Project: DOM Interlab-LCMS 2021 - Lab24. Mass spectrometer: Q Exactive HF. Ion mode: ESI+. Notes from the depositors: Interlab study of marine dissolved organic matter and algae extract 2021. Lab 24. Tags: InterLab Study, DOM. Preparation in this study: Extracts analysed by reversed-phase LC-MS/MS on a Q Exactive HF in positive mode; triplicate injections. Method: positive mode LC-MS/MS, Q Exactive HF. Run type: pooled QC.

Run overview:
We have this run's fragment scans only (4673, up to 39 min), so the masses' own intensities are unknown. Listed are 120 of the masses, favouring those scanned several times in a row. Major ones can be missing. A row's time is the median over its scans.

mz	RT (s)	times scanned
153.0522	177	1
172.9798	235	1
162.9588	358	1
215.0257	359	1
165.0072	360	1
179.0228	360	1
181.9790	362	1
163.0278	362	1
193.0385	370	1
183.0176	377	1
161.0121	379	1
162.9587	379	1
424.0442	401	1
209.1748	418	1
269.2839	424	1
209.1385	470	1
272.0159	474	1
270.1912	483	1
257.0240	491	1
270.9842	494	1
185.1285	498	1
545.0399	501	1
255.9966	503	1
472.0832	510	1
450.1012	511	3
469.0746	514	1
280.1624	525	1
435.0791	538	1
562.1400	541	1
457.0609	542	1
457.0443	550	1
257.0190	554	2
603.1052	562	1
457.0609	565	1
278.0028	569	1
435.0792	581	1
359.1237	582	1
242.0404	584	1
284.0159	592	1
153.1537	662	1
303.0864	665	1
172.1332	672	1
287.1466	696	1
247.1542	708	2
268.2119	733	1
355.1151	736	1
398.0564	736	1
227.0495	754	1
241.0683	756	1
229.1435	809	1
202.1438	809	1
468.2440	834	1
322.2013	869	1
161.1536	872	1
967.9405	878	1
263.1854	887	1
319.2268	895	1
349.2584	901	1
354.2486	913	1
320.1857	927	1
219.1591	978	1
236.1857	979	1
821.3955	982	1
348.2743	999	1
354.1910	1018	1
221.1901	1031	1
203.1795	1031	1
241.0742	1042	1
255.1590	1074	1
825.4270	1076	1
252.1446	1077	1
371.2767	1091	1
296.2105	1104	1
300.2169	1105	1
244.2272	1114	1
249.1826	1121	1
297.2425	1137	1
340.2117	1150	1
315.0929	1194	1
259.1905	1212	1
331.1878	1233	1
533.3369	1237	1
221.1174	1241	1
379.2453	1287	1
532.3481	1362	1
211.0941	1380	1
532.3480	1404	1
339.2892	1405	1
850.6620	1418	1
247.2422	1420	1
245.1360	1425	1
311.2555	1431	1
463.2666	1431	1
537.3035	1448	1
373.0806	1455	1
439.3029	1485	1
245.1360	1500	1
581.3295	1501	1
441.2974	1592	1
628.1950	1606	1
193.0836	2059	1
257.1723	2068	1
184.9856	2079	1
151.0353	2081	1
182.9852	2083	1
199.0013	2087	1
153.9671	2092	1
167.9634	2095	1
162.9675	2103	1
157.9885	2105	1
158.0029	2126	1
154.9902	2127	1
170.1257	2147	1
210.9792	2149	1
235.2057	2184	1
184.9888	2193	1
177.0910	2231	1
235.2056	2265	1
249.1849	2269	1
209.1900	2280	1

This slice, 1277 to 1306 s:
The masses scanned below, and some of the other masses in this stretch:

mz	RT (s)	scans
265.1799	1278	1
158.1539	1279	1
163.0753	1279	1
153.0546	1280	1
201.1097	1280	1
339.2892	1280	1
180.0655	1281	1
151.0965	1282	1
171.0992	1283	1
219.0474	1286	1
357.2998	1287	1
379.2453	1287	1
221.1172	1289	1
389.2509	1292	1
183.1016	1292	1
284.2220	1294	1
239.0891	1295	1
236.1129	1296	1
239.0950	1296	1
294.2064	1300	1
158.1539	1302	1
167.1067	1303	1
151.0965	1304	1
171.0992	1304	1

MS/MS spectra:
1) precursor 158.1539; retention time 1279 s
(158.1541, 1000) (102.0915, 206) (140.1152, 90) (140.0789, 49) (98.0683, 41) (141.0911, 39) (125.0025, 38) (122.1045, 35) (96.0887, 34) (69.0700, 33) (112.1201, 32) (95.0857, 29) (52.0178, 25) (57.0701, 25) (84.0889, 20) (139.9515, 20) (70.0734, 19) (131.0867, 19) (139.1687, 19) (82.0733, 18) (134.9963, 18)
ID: Tentative composition C9H20NO+.

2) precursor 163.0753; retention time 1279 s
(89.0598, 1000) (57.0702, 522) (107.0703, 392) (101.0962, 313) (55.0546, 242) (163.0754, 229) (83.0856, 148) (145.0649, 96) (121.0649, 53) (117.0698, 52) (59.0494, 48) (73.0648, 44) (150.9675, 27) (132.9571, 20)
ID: Composition C10H11O2+; not identified further.

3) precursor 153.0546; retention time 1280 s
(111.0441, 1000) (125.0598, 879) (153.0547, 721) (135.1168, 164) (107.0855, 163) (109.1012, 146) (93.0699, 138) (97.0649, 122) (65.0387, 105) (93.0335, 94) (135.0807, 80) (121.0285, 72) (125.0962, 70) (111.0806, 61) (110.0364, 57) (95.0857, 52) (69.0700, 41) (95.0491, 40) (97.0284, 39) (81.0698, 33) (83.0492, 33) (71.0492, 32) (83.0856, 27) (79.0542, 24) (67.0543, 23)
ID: C8H9O3+; most likely C8H8O3 as [M+H]+. No structure assigned. Confidence 0.74.
Fragment ions: 153.0547: C8H9O3+ precursor | 125.0598: C7H9O2+ (loss of CO) | 121.0285: C7H5O2+ (loss of CH4O) | 111.0441: C6H7O2+ (loss of C2H2O) | 97.0649: C6H9O+ (loss of C2O2) | 93.0335: C6H5O+ (loss of C2H4O2) | 69.0700: C5H9+ (loss of C3O3) | 65.0387: C5H5+ (loss of C3H4O3)

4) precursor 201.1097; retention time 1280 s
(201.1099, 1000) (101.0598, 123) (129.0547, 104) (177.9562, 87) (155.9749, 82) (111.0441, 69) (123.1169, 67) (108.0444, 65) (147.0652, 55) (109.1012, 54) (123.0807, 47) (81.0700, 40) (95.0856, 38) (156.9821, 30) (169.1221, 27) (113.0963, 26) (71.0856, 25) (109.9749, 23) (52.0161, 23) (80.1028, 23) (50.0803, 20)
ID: The ion at 101.0598 would be the monomer if this is a proton-bound dimer. Fragments with one fitting formula: 129.0547 C6H9O3+, 71.0856 C5H11+.

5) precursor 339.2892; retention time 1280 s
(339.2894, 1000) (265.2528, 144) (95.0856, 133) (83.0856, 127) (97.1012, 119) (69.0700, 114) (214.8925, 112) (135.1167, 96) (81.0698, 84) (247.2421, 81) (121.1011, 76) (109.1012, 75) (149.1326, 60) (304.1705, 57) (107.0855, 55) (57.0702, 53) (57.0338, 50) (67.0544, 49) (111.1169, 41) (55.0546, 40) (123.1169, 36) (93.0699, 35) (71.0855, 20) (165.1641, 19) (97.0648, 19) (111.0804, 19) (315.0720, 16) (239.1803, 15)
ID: C21H39O3+; most likely C21H40O4 as [M+H-H2O]+. No structure assigned. Confidence 0.95.
Fragment ions: 339.2894: C21H39O3+ precursor | 265.2528: C18H33O+ (loss of C3H6O2) | 247.2421: C18H31+ (loss of C3H8O3) | 165.1641: C12H21+ | 149.1326: C11H17+ | 135.1167: C10H15+ | 123.1169: C9H15+ | 121.1011: C9H13+ | 111.1169: C8H15+ | 111.0804: C7H11O+ | 109.1012: C8H13+ | 107.0855: C8H11+ | 97.1012: C7H13+ | 97.0648: C6H9O+ | 95.0856: C7H11+ | 93.0699: C7H9+ | 83.0856: C6H11+ | 81.0698: C6H9+ | 71.0855: C5H11+ | 69.0700: C5H9+ | 67.0544: C5H7+ | 57.0702: C4H9+ | 57.0338: C3H5O+ | 55.0546: C4H7+

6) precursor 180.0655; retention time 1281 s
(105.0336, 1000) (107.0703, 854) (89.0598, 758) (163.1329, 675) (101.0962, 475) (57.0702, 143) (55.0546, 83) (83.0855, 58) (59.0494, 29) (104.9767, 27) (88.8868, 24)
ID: Composition C9H10NO3+; not identified further. Some main peaks are unassigned, so the spectrum may be mixed.

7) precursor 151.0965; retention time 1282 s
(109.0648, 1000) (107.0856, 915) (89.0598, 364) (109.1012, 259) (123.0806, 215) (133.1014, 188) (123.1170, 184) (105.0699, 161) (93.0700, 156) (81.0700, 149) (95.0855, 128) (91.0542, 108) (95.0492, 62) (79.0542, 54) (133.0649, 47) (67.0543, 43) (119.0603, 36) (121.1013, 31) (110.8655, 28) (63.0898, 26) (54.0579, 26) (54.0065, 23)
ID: C6H15O4+; most likely C6H14O4 as [M+H]+. No structure assigned. Some main peaks are unassigned, so the spectrum may be mixed.

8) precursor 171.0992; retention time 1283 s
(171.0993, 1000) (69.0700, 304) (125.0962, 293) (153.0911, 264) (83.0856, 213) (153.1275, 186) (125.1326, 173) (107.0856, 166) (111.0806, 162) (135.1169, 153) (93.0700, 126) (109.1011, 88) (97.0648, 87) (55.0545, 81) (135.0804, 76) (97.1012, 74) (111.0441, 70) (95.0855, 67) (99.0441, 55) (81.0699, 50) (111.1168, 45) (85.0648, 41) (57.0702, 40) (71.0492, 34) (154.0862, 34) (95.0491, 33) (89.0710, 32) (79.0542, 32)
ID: Fragments with one fitting formula: 111.0441 C6H7O2+, 99.0441 C5H7O2+, 97.0648 C6H9O+, 95.0491 C6H7O+, 57.0702 C4H9+.

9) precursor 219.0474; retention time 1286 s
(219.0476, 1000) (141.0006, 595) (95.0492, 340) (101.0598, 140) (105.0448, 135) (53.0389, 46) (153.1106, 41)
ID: Composition C12H11O2S+; not identified further. Confidence 1.00.
Fragment ions: 219.0476: C12H11O2S+ precursor | 141.0006: C6H5O2S+ (loss of C6H6) | 95.0492: C6H7O+ | 53.0389: C4H5+

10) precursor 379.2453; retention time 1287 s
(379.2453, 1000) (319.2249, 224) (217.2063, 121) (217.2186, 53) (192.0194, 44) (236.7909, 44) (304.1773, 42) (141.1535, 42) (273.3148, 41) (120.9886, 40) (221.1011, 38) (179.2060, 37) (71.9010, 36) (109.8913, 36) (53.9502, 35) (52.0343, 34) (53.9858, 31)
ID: Composition C20H36NaO5+; not identified further. This ion alone may not settle the call.

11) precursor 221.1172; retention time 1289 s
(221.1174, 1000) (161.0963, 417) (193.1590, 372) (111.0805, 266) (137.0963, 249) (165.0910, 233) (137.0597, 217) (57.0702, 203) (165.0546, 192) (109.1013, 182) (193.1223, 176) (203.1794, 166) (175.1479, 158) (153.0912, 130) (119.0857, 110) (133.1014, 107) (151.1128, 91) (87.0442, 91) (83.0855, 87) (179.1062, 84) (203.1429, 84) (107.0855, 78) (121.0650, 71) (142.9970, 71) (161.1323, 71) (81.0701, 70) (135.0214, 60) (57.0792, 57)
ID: Composition C13H17O3+; not identified further. Confidence 1.00.
Fragment ions: 221.1174: C13H17O3+ precursor | 193.1223: C12H17O2+ (loss of CO) | 179.1062: C11H15O2+ (loss of C2H2O) | 165.0910: C10H13O2+ (loss of C3H4O) | 165.0546: C9H9O3+ (loss of C4H8) | 161.0963: C11H13O+ (loss of C2H4O2) | 153.0912: C9H13O2+ (loss of C4H4O) | 151.1128: C10H15O+ (loss of C3H2O2) | 137.0963: C9H13O+ (loss of C4H4O2) | 137.0597: C8H9O2+ (loss of C5H8O) | 133.1014: C10H13+ (loss of C3H4O3) | 121.0650: C8H9O+ | 119.0857: C9H11+ | 111.0805: C7H11O+ | 109.1013: C8H13+ | 107.0855: C8H11+ | 87.0442: C4H7O2+ | 83.0855: C6H11+ | 81.0701: C6H9+ | 57.0702: C4H9+

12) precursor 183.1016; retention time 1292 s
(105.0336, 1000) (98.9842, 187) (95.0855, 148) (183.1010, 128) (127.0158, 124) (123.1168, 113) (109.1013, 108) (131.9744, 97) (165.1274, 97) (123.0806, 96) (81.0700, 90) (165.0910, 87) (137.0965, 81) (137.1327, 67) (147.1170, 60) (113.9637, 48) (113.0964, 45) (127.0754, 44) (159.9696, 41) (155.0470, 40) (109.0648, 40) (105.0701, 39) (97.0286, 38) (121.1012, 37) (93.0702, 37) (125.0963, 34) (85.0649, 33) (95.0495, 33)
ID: C10H15O3+; most likely C10H14O3 as [M+H]+. No structure assigned. Confidence 0.82.
Fragment ions: 183.1010: C10H15O3+ precursor | 165.0910: C10H13O2+ (loss of H2O) | 137.0965: C9H13O+ (loss of CH2O2) | 127.0754: C7H11O2+ (loss of C3H4O) | 123.0806: C8H11O+ (loss of C2H4O2) | 113.0964: C7H13O+ (loss of C3H2O2) | 109.1013: C8H13+ (loss of C2H2O3) | 105.0336: C7H5O+ | 95.0855: C7H11+ (loss of C3H4O3) | 81.0700: C6H9+

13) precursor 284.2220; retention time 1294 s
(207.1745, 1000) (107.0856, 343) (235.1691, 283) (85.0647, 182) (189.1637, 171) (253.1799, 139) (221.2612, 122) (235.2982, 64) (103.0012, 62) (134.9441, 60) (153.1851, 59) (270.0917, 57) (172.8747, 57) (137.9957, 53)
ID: Tentative composition C16H30NO3+. This ion alone may not settle the call. Confidence 0.81.
Fragment ions: 253.1799: C15H25O3+ (loss of CH5N) | 235.1691: C15H23O2+ | 207.1745: C14H23O+ (loss of C2H7NO2) | 189.1637: C14H21+ | 107.0856: C8H11+ | 85.0647: C5H9O+

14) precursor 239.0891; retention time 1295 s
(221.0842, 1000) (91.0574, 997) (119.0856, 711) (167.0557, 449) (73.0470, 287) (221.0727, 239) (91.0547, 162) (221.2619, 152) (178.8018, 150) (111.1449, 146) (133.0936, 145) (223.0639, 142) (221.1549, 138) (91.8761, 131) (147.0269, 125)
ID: Likely metal adduct ion. Confidence 0.92.

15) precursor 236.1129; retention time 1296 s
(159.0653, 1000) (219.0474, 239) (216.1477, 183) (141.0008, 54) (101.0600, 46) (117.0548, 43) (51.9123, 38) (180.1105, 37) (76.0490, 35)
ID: [M+NH4]+ of C9H14O6, probably triacetin, CC(=O)OCC(COC(C)=O)OC(C)=O. Confidence 0.78.
Candidates for C9H14O6 [M+NH4]+, with the chance of each: triacetin, CC(=O)OCC(COC(C)=O)OC(C)=O, p=0.78 | 1,1-diacetyloxypropan-2-yl acetate, CC(=O)OC(C)C(OC(C)=O)OC(C)=O, p=0.08 | something else, p=0.14
Fragment ions: 159.0653: C7H11O4+ (loss of C2H7NO2) | 117.0548: C5H9O3+ | 101.0600: C5H9O2+

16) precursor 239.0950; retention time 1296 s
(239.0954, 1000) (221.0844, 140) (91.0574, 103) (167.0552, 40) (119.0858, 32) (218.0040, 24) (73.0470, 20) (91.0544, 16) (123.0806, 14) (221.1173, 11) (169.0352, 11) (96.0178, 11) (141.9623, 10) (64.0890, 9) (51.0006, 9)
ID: Likely siloxane background ion. Confidence 0.95.

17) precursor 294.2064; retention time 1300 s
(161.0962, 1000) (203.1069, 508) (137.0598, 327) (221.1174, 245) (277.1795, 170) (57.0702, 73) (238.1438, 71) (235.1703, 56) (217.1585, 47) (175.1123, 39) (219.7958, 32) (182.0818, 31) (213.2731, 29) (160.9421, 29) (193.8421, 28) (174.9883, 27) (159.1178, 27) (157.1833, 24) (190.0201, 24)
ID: Composition C17H28NO3+; not identified further. Confidence 1.00.
Fragment ions: 277.1795: C17H25O3+ (loss of NH3) | 238.1438: C13H20NO3+ (loss of C4H8) | 235.1703: C15H23O2+ (loss of C2H5NO) | 221.1174: C13H17O3+ (loss of C4H11N) | 217.1585: C15H21O+ (loss of C2H7NO2) | 161.0962: C11H13O+ | 137.0598: C8H9O2+ | 57.0702: C4H9+

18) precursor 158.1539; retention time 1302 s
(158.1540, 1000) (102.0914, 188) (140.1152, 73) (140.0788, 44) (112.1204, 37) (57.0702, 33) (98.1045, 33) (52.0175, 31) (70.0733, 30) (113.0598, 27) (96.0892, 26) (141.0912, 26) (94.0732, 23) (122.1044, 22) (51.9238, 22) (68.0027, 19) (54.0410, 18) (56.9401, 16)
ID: C9H20NO+; most likely C9H19NO as [M+H]+. No structure assigned.

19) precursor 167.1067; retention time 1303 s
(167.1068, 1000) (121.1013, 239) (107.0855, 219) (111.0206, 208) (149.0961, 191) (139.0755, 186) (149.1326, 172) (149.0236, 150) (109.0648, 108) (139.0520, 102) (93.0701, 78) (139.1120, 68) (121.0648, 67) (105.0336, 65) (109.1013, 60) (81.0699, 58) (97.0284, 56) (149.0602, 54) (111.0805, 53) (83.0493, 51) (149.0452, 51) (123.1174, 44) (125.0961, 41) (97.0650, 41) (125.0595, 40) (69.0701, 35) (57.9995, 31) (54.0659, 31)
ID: C10H15O2+; most likely C10H14O2 as [M+H]+. No structure assigned. Confidence 0.73.
Fragment ions: 167.1068: C10H15O2+ precursor | 149.0961: C10H13O+ (loss of H2O) | 139.1120: C9H15O+ (loss of CO) | 139.0755: C8H11O2+ (loss of C2H4) | 125.0961: C8H13O+ (loss of C2H2O) | 125.0595: C7H9O2+ (loss of C3H6) | 123.1174: C9H15+ (loss of CO2) | 121.1013: C9H13+ (loss of CH2O2) | 121.0648: C8H9O+ (loss of C2H6O) | 111.0805: C7H11O+ (loss of C3H4O) | 109.1013: C8H13+ (loss of C2H2O2) | 109.0648: C7H9O+ (loss of C3H6O) | 107.0855: C8H11+ (loss of C2H4O2) | 105.0336: C7H5O+ | 97.0650: C6H9O+ (loss of C4H6O) | 97.0284: C5H5O2+ (loss of C5H10) | 93.0701: C7H9+ (loss of C3H6O2) | 83.0493: C5H7O+ (loss of C5H8O) | 81.0699: C6H9+ (loss of C4H6O2) | 69.0701: C5H9+ (loss of C5H6O2)

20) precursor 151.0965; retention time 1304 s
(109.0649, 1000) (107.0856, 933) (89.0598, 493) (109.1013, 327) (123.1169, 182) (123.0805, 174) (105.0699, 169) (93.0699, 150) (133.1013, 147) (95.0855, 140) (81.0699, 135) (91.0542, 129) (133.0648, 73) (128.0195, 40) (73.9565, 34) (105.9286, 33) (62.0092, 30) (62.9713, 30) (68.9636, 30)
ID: C6H15O4+; most likely C6H14O4 as [M+H]+. No structure assigned. Some main peaks are unassigned, so the spectrum may be mixed.

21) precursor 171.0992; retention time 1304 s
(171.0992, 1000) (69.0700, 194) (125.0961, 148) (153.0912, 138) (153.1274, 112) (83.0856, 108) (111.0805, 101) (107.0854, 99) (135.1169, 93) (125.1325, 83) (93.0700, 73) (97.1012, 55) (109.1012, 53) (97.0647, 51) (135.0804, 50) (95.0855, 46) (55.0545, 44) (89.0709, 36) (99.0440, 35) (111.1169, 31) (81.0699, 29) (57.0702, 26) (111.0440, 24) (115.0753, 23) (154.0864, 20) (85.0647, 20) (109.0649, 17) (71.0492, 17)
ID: Fragments with one fitting formula: 115.0753 C6H11O2+, 111.0440 C6H7O2+, 99.0440 C5H7O2+, 97.0647 C6H9O+, 57.0702 C4H9+.

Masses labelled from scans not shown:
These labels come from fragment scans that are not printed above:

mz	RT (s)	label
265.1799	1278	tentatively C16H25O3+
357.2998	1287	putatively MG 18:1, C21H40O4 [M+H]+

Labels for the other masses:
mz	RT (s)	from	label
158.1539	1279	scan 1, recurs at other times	tentatively C9H20NO+ (perhaps background, or a peak's tail)
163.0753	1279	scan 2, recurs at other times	probably C10H11O2+ (perhaps background, or a peak's tail)
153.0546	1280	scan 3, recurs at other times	probably C8H8O3 [M+H]+ (perhaps background, or a peak's tail)
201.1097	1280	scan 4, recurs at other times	unknown (perhaps background, or a peak's tail)
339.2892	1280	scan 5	probably C21H40O4 [M+H-H2O]+
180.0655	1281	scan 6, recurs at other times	probably C9H10NO3+ (the spectrum may be mixed) (perhaps background, or a peak's tail)
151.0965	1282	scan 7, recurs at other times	probably C6H14O4 [M+H]+ (the spectrum may be mixed) (perhaps background, or a peak's tail)
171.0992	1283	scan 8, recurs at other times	unknown (perhaps background, or a peak's tail)
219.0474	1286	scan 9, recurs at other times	C12H11O2S+ (perhaps background, or a peak's tail)
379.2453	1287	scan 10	probably C20H36NaO5+
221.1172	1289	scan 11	C13H17O3+
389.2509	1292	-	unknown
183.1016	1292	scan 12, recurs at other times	probably C10H14O3 [M+H]+ (perhaps background, or a peak's tail)
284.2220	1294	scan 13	tentatively C16H30NO3+
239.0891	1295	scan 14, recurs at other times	probably a metal adduct ion (perhaps background, or a peak's tail)
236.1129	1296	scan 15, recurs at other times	likely triacetin, C9H14O6 [M+NH4]+ (perhaps background, or a peak's tail)
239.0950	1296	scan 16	probably a siloxane background ion
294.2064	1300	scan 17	C17H28NO3+
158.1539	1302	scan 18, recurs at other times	probably C9H19NO [M+H]+ (perhaps background, or a peak's tail)
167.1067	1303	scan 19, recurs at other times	probably C10H14O2 [M+H]+ (perhaps background, or a peak's tail)
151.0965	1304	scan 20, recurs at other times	probably C6H14O4 [M+H]+ (the spectrum may be mixed) (perhaps background, or a peak's tail)
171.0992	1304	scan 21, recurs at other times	unknown (perhaps background, or a peak's tail)